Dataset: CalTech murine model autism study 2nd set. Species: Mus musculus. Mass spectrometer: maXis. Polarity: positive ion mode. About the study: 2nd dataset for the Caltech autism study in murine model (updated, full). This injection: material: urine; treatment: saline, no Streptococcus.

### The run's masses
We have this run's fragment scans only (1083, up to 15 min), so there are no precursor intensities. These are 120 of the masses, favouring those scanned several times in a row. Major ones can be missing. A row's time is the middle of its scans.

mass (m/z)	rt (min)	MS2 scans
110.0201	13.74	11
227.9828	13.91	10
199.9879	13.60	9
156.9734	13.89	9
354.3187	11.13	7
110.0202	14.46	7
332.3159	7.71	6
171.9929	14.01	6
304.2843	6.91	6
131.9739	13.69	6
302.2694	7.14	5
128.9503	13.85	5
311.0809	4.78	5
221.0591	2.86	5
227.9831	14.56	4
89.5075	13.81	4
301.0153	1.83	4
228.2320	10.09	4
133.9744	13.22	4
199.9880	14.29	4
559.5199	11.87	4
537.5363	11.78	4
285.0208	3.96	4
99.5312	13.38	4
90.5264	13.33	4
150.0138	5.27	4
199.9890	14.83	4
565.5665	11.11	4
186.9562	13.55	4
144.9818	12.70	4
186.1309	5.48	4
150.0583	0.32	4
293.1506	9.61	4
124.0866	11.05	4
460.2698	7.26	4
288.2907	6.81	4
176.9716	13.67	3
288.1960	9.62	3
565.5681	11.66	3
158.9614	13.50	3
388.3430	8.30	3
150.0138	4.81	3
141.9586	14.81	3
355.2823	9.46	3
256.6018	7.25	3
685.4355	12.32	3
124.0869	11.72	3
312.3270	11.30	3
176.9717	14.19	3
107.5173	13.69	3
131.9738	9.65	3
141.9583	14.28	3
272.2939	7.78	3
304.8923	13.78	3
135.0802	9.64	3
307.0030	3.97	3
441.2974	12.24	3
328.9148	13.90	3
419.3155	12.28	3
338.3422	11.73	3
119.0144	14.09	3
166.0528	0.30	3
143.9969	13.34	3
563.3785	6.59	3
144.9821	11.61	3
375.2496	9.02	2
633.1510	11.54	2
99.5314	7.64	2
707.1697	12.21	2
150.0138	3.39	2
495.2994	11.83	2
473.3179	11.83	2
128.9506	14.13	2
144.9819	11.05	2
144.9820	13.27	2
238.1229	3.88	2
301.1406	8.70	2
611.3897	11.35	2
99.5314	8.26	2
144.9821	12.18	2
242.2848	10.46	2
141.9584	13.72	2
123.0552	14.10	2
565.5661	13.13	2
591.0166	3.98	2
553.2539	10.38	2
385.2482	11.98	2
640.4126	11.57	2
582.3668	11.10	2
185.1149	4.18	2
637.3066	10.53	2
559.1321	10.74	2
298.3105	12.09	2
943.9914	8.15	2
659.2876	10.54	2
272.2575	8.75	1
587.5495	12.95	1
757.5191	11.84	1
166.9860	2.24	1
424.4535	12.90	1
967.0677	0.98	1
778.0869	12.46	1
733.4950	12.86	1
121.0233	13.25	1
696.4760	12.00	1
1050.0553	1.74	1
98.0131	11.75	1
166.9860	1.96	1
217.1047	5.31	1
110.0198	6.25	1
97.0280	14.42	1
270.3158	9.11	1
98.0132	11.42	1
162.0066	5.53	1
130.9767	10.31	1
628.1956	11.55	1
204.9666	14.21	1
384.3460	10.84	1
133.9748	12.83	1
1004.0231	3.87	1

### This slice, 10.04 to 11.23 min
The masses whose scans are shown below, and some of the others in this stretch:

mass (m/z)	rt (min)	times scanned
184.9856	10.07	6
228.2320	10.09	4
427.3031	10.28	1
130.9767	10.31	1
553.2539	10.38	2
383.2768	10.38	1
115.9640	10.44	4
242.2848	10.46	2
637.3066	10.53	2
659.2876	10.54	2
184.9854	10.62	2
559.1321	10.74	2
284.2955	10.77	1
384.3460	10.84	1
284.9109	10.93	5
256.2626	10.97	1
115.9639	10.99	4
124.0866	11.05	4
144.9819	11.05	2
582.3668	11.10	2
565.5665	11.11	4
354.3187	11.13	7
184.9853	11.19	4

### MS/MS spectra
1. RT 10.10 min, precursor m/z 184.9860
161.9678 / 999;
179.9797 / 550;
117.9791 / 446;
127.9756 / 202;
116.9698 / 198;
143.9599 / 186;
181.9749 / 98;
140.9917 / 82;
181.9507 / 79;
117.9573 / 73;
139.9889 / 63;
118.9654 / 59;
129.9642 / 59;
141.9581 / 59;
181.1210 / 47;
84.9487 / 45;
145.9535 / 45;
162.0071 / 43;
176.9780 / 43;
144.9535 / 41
Likely inorganic or metal-containing ion. Estimated probability 0.80.

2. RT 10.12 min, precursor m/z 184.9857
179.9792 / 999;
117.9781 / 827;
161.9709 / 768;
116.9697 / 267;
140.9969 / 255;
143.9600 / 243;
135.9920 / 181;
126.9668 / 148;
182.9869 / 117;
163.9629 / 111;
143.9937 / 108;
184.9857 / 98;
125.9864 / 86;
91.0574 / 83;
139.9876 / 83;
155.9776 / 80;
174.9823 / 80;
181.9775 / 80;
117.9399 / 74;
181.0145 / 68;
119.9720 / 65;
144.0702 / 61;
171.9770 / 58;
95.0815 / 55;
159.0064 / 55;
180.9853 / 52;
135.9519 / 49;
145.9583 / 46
Likely inorganic or metal-containing ion. Estimated probability 0.80.

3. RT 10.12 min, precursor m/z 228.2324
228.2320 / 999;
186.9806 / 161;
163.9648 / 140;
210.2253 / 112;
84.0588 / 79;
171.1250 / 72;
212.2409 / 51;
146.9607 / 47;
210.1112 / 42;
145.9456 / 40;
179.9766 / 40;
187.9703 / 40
Composition C14H30NO+; not identified further. A better scan would help confirm this.

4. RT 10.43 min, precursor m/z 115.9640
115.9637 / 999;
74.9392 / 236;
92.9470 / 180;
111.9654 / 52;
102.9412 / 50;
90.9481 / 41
Likely inorganic or metal-containing ion. A better scan would help confirm this. Estimated probability 0.73.

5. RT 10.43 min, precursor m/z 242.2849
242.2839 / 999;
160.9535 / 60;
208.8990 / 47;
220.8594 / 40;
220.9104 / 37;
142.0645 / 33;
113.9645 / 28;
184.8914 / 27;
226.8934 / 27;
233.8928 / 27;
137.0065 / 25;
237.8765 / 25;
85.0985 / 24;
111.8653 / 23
Ion formula probably C16H36N+.

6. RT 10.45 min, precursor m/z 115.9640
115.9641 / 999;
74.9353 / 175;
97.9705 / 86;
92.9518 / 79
Likely inorganic or metal-containing ion. A better scan would help confirm this. Estimated probability 0.78.

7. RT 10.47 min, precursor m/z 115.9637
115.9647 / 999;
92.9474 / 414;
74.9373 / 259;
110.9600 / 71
Likely inorganic or metal-containing ion. Estimated probability 0.80.

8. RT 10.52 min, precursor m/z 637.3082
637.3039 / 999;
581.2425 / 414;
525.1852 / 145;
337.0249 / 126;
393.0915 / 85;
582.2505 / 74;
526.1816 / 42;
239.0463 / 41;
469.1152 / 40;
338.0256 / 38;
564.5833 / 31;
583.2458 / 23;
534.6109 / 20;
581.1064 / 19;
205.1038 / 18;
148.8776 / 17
Ion formula probably C33H51O8P2+. Estimated probability 0.58.
Peak assignments:
637.3039 C33H51O8P2+ (precursor)
582.2505 C29H44O8P2+•
581.2425 C29H43O8P2+ (loss of C4H8)
525.1852 C25H35O8P2+ (loss of C8H16)
469.1152 C21H27O8P2+ (loss of C12H24)
Chance of each structure for C33H50O8P2 [M+H]+:
CC(C)(C)c1ccc(OP2(=O)OCC3(CO2)COP(=O)(Oc2ccc(C(C)(C)C)cc2C(C)(C)C)OC3)c(C(C)(C)C)c1 (0.27)
none of these (0.73)

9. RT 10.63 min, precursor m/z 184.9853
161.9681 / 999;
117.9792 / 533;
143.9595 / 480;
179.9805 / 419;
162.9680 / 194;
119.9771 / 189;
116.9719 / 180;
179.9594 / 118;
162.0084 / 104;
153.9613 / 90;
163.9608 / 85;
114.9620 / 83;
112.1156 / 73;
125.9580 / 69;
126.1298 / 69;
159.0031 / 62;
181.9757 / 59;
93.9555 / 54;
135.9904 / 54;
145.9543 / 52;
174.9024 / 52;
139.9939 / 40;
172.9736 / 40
Likely inorganic or metal-containing ion. Estimated probability 0.80.

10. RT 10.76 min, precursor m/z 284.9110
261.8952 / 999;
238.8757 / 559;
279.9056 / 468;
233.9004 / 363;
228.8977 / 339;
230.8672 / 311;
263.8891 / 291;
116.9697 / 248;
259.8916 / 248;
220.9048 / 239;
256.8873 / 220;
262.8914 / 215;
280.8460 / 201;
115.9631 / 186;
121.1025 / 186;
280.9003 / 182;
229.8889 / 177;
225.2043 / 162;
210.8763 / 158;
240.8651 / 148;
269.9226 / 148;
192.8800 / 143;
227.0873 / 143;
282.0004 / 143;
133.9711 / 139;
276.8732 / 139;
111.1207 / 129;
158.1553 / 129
Not annotated.

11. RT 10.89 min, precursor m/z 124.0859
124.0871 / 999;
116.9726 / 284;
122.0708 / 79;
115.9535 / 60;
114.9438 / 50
Likely inorganic or metal-containing ion. A better scan would help confirm this. Estimated probability 0.61.

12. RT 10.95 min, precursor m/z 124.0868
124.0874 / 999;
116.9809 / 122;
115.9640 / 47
Composition C6H10N3+; not identified further. A better scan would help confirm this.

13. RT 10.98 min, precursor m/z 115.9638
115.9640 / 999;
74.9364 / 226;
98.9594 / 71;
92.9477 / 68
Likely inorganic or metal-containing ion. A better scan would help confirm this. Estimated probability 0.78.

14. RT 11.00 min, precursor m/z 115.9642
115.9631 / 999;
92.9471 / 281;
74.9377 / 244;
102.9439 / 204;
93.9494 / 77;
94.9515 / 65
Likely inorganic or metal-containing ion. A better scan would help confirm this. Estimated probability 0.70.

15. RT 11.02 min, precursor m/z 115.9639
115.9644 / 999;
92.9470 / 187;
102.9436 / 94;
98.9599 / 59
Likely inorganic or metal-containing ion. Estimated probability 0.80.

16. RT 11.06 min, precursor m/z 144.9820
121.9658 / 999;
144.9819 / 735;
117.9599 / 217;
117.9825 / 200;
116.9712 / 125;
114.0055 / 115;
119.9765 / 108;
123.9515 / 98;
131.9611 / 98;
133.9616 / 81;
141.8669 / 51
Likely inorganic or metal-containing ion. Estimated probability 0.80.

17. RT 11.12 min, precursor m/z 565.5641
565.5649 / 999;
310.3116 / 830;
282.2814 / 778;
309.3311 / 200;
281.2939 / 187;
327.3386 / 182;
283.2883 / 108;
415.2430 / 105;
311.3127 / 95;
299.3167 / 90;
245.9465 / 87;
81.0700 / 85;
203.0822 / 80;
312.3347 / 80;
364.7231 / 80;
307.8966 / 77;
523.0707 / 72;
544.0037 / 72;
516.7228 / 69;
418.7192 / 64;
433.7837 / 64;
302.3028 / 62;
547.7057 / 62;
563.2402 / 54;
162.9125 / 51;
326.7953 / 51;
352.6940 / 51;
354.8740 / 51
Ion formula probably C36H73N2O2+. A better scan would help confirm this. Estimated probability 0.82.
Peak assignments:
565.5649 C36H73N2O2+ (precursor)
327.3386 C20H43N2O+
310.3116 C20H40NO+
282.2814 C18H36NO+
281.2939 C18H37N2+
81.0700 C6H9+
Chance of each structure for C36H72N2O2 [M+H]+:
N-[2-(hexadecanoylamino)ethyl]octadecanamide, CCCCCCCCCCCCCCCCCC(=O)NCCNC(=O)CCCCCCCCCCCCCCC (0.15)
N-[4-(hexadecanoylamino)butyl]hexadecanamide, CCCCCCCCCCCCCCCC(=O)NCCCCNC(=O)CCCCCCCCCCCCCCC (0.07)
none of these (0.78)

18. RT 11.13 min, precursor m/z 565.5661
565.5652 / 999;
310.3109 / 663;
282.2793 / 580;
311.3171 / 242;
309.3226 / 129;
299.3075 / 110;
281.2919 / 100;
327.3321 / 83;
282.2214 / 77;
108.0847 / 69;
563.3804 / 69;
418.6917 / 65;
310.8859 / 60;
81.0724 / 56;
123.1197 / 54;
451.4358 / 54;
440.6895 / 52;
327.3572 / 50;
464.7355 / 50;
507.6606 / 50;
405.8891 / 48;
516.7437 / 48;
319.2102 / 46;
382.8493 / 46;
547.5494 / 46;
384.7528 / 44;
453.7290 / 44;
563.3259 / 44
Likely formula C36H72N2O2 ([M+H]+, ion C36H73N2O2+). Estimated probability 0.70.
Peak assignments:
565.5652 C36H73N2O2+ (precursor)
310.3109 C20H40NO+
299.3075 C18H39N2O+
282.2793 C18H36NO+
Chance of each structure for C36H72N2O2 [M+H]+:
N-[2-(hexadecanoylamino)ethyl]octadecanamide, CCCCCCCCCCCCCCCCCC(=O)NCCNC(=O)CCCCCCCCCCCCCCC (0.20)
N-[4-(hexadecanoylamino)butyl]hexadecanamide, CCCCCCCCCCCCCCCC(=O)NCCCCNC(=O)CCCCCCCCCCCCCCC (0.10)
none of these (0.70)

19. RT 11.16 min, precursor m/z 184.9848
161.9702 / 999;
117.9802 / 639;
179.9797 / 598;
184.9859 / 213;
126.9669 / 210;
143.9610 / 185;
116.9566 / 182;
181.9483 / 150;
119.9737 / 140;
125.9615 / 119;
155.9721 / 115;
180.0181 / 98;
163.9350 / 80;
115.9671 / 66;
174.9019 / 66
Likely inorganic or metal-containing ion. Estimated probability 0.80.

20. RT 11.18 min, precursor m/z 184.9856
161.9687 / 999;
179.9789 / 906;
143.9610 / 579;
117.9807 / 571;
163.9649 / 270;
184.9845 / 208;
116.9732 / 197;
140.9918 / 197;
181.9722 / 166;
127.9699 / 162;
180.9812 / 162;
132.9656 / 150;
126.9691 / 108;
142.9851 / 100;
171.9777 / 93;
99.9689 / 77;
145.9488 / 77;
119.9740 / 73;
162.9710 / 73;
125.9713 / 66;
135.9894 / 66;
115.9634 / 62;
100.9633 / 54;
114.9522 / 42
Likely inorganic or metal-containing ion. Estimated probability 0.80.

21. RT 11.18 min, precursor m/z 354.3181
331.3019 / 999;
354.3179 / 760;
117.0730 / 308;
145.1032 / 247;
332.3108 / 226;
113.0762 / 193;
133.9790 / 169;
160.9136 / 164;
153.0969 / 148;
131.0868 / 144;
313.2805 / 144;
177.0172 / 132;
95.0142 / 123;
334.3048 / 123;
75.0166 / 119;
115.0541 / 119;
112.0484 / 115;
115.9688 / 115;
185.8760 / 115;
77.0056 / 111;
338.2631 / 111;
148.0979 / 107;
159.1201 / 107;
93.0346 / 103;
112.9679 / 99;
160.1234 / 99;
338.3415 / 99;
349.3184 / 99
Unknown.

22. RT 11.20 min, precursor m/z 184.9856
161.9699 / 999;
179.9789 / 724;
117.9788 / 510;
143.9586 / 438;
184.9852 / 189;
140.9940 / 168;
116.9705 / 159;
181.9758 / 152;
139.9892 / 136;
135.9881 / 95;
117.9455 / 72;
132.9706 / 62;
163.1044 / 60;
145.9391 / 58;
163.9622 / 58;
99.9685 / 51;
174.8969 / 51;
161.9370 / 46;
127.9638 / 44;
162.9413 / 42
Likely inorganic or metal-containing ion. Estimated probability 0.80.

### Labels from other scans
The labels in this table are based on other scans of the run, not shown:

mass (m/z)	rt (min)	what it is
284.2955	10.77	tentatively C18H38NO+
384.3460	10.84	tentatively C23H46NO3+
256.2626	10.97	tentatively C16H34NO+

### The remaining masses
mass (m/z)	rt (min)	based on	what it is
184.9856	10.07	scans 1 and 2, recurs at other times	probably an inorganic or metal-containing ion (perhaps background, or a peak's tail)
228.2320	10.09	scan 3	probably C14H30NO+
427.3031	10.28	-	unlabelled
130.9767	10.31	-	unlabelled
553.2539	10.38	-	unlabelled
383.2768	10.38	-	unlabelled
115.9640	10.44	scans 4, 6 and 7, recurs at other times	probably an inorganic or metal-containing ion (perhaps background, or a peak's tail)
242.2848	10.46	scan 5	tentatively C16H36N+
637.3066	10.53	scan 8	tentatively C33H51O8P2+
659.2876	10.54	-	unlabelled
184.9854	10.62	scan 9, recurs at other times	probably an inorganic or metal-containing ion (perhaps background, or a peak's tail)
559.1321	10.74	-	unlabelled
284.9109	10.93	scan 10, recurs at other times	unlabelled (perhaps background, or a peak's tail)
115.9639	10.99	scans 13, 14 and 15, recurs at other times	probably an inorganic or metal-containing ion (perhaps background, or a peak's tail)
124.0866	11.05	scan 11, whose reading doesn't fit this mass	unlabelled
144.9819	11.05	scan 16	probably an inorganic or metal-containing ion
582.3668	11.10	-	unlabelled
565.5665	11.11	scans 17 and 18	probably C36H72N2O2 [M+H]+
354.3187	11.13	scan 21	unlabelled
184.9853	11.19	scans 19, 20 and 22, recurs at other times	probably an inorganic or metal-containing ion (perhaps background, or a peak's tail)